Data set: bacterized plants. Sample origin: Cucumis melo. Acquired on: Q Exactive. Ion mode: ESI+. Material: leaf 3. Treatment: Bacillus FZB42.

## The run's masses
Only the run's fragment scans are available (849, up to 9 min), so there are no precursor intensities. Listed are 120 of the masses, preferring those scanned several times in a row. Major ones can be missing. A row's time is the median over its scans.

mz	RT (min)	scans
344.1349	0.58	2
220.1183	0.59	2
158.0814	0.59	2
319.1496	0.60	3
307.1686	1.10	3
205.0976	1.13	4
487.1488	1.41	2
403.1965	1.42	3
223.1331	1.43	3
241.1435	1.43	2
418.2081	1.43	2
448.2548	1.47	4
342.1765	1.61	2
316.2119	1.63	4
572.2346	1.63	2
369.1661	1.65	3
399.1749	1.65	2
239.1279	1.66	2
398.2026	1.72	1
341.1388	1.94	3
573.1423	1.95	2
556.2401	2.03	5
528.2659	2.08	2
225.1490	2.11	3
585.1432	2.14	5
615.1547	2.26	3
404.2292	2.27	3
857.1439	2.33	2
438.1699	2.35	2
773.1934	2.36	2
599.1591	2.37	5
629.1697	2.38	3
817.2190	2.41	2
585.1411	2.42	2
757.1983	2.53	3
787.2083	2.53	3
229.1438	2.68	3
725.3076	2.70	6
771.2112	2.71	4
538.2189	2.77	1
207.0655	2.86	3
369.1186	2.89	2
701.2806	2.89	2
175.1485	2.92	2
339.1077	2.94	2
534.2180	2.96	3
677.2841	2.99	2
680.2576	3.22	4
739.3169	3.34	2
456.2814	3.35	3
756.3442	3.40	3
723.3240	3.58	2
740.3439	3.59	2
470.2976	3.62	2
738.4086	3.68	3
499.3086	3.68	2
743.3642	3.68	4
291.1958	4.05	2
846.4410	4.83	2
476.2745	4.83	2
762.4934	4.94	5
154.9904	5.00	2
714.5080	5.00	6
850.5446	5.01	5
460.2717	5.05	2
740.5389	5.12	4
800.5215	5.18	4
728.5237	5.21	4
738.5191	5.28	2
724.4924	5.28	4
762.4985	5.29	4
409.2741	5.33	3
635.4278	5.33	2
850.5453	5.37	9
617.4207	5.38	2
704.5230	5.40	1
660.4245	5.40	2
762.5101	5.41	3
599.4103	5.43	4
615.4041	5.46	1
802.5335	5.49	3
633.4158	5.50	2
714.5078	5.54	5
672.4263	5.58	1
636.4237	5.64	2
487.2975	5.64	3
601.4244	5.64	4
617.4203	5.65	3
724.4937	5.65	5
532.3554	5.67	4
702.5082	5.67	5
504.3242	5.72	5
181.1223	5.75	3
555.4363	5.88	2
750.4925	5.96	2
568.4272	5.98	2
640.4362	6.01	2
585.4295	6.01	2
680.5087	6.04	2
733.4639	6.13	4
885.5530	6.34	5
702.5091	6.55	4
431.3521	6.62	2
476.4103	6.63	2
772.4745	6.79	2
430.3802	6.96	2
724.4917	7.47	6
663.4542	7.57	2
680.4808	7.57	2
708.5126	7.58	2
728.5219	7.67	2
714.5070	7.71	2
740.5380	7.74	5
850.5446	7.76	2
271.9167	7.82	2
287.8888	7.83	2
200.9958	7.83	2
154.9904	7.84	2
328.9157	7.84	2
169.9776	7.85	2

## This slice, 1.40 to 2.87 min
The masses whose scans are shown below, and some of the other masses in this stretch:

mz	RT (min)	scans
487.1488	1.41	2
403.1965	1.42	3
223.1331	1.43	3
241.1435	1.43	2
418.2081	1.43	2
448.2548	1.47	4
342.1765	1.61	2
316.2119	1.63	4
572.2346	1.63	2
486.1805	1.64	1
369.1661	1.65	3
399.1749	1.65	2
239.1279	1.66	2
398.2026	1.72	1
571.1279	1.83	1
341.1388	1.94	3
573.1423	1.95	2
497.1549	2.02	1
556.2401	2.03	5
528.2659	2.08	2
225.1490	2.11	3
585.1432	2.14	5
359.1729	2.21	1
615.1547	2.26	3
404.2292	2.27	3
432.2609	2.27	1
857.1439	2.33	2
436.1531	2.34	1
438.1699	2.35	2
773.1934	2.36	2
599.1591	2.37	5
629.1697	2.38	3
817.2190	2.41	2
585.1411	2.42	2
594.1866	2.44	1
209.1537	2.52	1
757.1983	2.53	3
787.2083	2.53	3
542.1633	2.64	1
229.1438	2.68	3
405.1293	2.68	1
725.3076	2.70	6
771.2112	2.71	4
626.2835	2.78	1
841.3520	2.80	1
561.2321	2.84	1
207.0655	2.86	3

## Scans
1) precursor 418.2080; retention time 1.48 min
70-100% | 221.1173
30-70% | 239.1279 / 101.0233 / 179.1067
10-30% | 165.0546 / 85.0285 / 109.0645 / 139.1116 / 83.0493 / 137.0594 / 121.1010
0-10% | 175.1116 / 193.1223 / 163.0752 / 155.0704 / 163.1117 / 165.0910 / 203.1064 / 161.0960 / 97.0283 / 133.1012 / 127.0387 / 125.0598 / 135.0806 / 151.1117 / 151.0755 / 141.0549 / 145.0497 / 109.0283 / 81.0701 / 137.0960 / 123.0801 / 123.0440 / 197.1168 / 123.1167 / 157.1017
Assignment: Ion formula probably C19H32NO9+. Confidence 0.56.
Annotated peaks:
  m/z 83.0493 C5H7O+
  m/z 85.0285 C4H5O2+
  m/z 97.0283 C5H5O2+
  m/z 101.0233 C4H5O3+
  m/z 109.0645 C7H9O+
  m/z 121.1010 C9H13+
  m/z 125.0598 C7H9O2+
  m/z 127.0387 C6H7O3+
  m/z 133.1012 C10H13+
  m/z 135.0806 C9H11O+
  m/z 137.0594 C8H9O2+
  m/z 139.1116 C9H15O+
  m/z 151.0755 C9H11O2+
  m/z 151.1117 C10H15O+
  m/z 155.0704 C8H11O3+
  m/z 161.0960 C11H13O+
  m/z 163.0752 C10H11O2+
  m/z 163.1117 C11H15O+
  m/z 165.0546 C9H9O3+
  m/z 165.0910 C10H13O2+
  m/z 175.1116 C12H15O+
  m/z 179.1067 C11H15O2+
  m/z 193.1223 C12H17O2+
  m/z 203.1064 C13H15O2+
  m/z 221.1173 C13H17O3+
  m/z 239.1279 C13H19O4+

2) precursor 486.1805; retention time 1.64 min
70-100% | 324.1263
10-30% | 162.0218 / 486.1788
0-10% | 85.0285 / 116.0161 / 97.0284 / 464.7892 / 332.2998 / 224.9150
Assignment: Mass differences fit C6H10O5 to 324.1263. By mass alone: 85.0285 C4H5O2+. Candidate ion formulas, none certain: C22H32NO9S+ 0.49. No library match.

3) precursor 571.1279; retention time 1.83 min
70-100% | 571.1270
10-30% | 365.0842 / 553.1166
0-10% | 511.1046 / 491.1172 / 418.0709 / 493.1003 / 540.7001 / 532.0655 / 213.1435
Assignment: Mass differences fit H2O to 553.1166, C2H4O2 to 511.1046. Formula: undetermined. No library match.

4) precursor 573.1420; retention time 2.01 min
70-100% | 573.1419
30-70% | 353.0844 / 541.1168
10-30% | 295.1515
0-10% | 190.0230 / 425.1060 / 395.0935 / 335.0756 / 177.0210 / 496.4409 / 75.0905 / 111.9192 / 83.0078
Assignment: Ion formula probably C22H30NaO16+. A better scan would help confirm this. Confidence 0.89.
Annotated peaks:
  m/z 190.0230 C8H7NaO4+•
  m/z 295.1515 C14H24NaO5+
  m/z 335.0756 C16H15O8+
  m/z 353.0844 C14H18NaO9+
  m/z 395.0935 C16H20NaO10+
  m/z 541.1168 C21H26NaO15+ (loss of CH4O)
  m/z 573.1419 C22H30NaO16+ precursor

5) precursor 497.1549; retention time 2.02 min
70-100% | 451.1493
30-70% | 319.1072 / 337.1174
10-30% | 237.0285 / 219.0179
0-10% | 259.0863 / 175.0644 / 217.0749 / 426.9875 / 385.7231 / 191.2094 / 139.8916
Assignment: Mass differences fit CH2O2 to 451.1493. Candidate ion formulas, none certain: C21H31NaO10P+ 0.29; C16H35O13P2+ 0.18. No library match.

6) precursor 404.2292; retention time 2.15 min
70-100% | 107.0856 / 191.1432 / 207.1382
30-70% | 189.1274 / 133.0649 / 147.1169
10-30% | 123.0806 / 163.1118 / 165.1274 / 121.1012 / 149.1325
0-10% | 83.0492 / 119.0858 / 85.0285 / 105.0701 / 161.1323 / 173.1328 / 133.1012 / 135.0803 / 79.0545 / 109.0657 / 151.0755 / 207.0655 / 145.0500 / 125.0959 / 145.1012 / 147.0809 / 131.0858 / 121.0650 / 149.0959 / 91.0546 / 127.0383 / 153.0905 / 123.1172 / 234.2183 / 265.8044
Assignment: Likely formula C19H30O8 ([M+NH4]+, ion C19H34NO8+). Confidence 0.81.
Annotated peaks:
  m/z 79.0545 C6H7+
  m/z 83.0492 C5H7O+
  m/z 85.0285 C4H5O2+
  m/z 105.0701 C8H9+
  m/z 107.0856 C8H11+
  m/z 119.0858 C9H11+
  m/z 121.1012 C9H13+
  m/z 123.0806 C8H11O+
  m/z 133.0649 C9H9O+
  m/z 133.1012 C10H13+
  m/z 135.0803 C9H11O+
  m/z 147.1169 C11H15+
  m/z 149.1325 C11H17+
  m/z 161.1323 C12H17+
  m/z 163.1118 C11H15O+
  m/z 165.1274 C11H17O+
  m/z 173.1328 C13H17+
  m/z 189.1274 C13H17O+
  m/z 191.1432 C13H19O+
  m/z 207.1382 C13H19O2+

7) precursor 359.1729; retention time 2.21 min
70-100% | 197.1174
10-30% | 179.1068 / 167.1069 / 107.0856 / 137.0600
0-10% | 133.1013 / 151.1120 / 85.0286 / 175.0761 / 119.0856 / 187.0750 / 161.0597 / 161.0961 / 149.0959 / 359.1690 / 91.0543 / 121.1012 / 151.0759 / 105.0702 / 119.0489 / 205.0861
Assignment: By mass alone: 151.1120 C10H15O+, 133.1013 C10H13+, 107.0856 C8H11+. Candidate ion formulas, none certain: C18H23N4O4+ 0.08. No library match.

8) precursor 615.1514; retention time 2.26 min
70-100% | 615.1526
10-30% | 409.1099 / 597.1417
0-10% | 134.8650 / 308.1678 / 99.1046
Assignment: Mass differences fit H2O to 597.1417. Candidate ion formulas, none certain: C31H27ClF3N2O6+ 0.47; C40H21F2N2O3+ 0.47. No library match.

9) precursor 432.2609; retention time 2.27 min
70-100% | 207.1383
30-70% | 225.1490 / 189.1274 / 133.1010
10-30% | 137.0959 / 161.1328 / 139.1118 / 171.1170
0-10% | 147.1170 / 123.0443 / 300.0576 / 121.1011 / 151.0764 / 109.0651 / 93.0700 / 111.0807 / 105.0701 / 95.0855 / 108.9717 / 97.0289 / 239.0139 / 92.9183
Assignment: By mass alone: 171.1170 C13H15+, 161.1328 C12H17+, 139.1118 C9H15O+, 133.1010 C10H13+. Candidate ion formulas, none certain: C21H38NO8+ 0.41. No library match.

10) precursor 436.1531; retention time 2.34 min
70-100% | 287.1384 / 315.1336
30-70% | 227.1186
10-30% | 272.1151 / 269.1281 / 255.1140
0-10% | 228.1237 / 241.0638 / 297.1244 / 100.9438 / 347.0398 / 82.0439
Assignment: Ion formula probably C20H26N3O6S+. Confidence 0.66.
Annotated peaks:
  m/z 227.1186 C14H15N2O+
  m/z 269.1281 C16H17N2O2+
  m/z 287.1384 C16H19N2O3+
  m/z 297.1244 C17H17N2O3+
  m/z 315.1336 C17H19N2O4+

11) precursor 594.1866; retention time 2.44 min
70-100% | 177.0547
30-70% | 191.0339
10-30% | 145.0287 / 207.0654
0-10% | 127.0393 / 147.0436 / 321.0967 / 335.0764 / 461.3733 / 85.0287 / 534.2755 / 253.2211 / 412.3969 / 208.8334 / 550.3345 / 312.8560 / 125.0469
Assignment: By mass alone: 127.0393 C6H7O3+. Candidate ion formulas, none certain: C24H38NO12P2+ 0.13. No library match.

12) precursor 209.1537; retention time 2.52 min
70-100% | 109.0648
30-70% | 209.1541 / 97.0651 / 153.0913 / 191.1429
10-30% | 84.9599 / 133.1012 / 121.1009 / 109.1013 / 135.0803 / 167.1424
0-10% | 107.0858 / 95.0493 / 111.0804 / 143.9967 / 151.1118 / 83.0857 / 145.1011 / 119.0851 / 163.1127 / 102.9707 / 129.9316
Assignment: The ion is C13H21O2+. A better scan would help confirm this. Confidence 0.95.
Annotated peaks:
  m/z 83.0857 C6H11+
  m/z 95.0493 C6H7O+
  m/z 97.0651 C6H9O+
  m/z 107.0858 C8H11+
  m/z 109.0648 C7H9O+
  m/z 109.1013 C8H13+
  m/z 111.0804 C7H11O+ (loss of C6H10O)
  m/z 119.0851 C9H11+ (loss of C4H10O2)
  m/z 121.1009 C9H13+ (loss of C4H8O2)
  m/z 133.1012 C10H13+ (loss of C3H8O2)
  m/z 135.0803 C9H11O+ (loss of C4H10O)
  m/z 145.1011 C11H13+
  m/z 151.1118 C10H15O+ (loss of C3H6O)
  m/z 153.0913 C9H13O2+ (loss of C4H8)
  m/z 163.1127 C11H15O+ (loss of C2H6O)
  m/z 167.1424 C11H19O+ (loss of C2H2O)
  m/z 191.1429 C13H19O+ (loss of H2O)
  m/z 209.1541 C13H21O2+ precursor

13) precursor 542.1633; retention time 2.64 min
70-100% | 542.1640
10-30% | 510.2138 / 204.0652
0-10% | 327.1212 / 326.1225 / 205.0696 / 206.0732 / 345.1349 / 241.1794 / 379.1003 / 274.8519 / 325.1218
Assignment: Likely formula C25H29NO11 ([M+Na]+, ion C25H29NNaO11+). Another ion of the same compound would help confirm this. Confidence 0.92.
Annotated peaks:
  m/z 204.0652 C11H10NO3+
  m/z 206.0732 C15H10O+•
  m/z 325.1218 C23H17O2+
  m/z 327.1212 C17H20NaO5+
  m/z 345.1349 C19H21O6+
  m/z 379.1003 C16H20NaO9+
  m/z 542.1640 C25H29NNaO11+ precursor

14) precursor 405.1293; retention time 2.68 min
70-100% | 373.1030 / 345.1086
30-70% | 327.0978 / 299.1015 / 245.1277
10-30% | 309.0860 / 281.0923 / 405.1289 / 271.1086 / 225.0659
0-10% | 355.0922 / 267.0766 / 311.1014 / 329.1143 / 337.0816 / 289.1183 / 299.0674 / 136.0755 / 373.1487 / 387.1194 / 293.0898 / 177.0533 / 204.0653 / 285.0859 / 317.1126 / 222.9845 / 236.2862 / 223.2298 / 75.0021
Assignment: Likely formula C19H20N2O8 ([M+H]+, ion C19H21N2O8+). Confidence 0.86.
Annotated peaks:
  m/z 225.0659 C13H9N2O2+
  m/z 245.1277 C14H17N2O2+
  m/z 267.0766 C15H11N2O3+
  m/z 271.1086 C15H15N2O3+
  m/z 281.0923 C16H13N2O3+
  m/z 289.1183 C15H17N2O4+
  m/z 299.0674 C15H11N2O5+
  m/z 299.1015 C16H15N2O4+
  m/z 309.0860 C17H13N2O4+
  m/z 311.1014 C17H15N2O4+ (loss of C2H6O4)
  m/z 327.0978 C17H15N2O5+ (loss of C2H6O3)
  m/z 329.1143 C17H17N2O5+ (loss of C2H4O3)
  m/z 337.0816 C18H13N2O5+
  m/z 345.1086 C17H17N2O6+ (loss of C2H4O2)
  m/z 355.0922 C18H15N2O6+
  m/z 373.1030 C18H17N2O7+ (loss of CH4O)
  m/z 405.1289 C19H21N2O8+ precursor

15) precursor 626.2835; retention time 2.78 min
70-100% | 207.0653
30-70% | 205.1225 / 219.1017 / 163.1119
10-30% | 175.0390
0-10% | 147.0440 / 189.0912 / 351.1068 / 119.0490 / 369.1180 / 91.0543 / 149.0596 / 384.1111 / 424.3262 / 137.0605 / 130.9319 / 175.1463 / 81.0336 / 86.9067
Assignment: Likely formula C30H40O13 ([M+NH4]+, ion C30H44NO13+). Confidence 0.84.
Annotated peaks:
  m/z 147.0440 C9H7O2+
  m/z 163.1119 C11H15O+
  m/z 175.0390 C10H7O3+
  m/z 189.0912 C12H13O2+
  m/z 205.1225 C13H17O2+
  m/z 207.0653 C11H11O4+
  m/z 219.1017 C13H15O3+
  m/z 351.1068 C17H19O8+

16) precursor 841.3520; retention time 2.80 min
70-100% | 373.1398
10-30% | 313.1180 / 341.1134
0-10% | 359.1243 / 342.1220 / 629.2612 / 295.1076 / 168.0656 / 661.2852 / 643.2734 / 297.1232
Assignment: Likely formula C41H52N4O15 ([M+H]+, ion C41H53N4O15+). Confidence 0.77. Likely class: Tetrapyrroles and derivatives. A better scan would help confirm this.
Annotated peaks:
  m/z 313.1180 C17H17N2O4+
  m/z 341.1134 C18H17N2O5+
  m/z 359.1243 C18H19N2O6+
  m/z 373.1398 C19H21N2O6+
Structure candidates for C41H52N4O15 [M+H]+, most likely first:
  COC(=O)C1C(=O)c2c([nH]c(Cc3[nH]c(C=O)c(C)c3CCOC3OC(CO)C(O)C(O)C3O)c2C)C1c1[nH]c(CC2NC(=O)C(C(O)CO)=C2C)c(C)c1CCC(=O)O: 0.39
  not listed: 0.61

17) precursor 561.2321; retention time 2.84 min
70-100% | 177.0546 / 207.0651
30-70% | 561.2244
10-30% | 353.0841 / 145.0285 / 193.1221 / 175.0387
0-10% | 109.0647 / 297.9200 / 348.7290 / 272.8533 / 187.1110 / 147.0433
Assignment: By mass alone: 109.0647 C7H9O+. Candidate ion formulas, none certain: C27H38NaO11+ 0.31. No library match.

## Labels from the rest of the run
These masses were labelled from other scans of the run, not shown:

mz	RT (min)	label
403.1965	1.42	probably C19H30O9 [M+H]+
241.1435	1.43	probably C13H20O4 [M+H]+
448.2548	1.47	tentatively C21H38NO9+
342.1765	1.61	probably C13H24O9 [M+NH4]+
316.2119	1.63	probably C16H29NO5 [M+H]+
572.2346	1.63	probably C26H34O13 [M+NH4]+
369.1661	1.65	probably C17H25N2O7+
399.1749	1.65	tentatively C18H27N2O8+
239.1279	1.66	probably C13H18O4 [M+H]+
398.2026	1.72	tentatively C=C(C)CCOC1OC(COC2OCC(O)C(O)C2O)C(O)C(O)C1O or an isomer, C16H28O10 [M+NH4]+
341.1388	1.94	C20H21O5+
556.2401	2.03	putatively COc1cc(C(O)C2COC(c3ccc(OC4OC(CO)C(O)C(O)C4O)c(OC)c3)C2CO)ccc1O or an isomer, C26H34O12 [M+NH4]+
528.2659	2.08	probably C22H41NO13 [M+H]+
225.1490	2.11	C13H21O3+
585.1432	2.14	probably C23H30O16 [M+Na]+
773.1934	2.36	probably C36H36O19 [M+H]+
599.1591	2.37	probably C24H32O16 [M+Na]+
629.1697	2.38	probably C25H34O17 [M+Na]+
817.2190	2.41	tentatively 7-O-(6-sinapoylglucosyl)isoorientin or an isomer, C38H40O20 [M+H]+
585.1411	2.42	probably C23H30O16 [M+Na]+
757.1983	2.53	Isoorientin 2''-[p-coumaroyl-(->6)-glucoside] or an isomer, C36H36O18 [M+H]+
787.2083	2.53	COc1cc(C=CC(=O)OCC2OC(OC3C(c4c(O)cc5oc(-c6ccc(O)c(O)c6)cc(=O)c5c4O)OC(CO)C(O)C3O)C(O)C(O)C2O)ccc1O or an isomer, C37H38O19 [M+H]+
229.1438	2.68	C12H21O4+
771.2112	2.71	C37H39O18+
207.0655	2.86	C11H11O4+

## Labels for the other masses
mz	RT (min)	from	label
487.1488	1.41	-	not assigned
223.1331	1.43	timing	probably [M+H-H2O]+ of the molecule that gives 241.1435 (C13H20O4)
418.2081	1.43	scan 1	tentatively C19H32NO9+
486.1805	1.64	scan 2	not assigned
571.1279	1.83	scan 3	not assigned
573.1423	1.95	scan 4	tentatively C22H30NaO16+
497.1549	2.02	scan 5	not assigned
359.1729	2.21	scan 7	not assigned
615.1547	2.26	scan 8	not assigned
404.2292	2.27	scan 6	probably C19H30O8 [M+NH4]+
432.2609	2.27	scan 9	not assigned
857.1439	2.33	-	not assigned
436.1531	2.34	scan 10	tentatively C20H26N3O6S+
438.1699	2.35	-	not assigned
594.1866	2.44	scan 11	not assigned
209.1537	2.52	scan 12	probably C13H21O2+
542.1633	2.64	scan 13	probably C25H29NO11 [M+Na]+
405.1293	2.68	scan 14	probably C19H20N2O8 [M+H]+
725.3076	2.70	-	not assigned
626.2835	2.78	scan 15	probably C30H40O13 [M+NH4]+
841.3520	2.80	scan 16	probably C41H52N4O15 [M+H]+
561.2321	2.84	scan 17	not assigned

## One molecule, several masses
- At 1.43 min, 2 masses probably come from one molecule, C13H20O4: 241.1435 [M+H]+ and 223.1331 [M+H-H2O]+.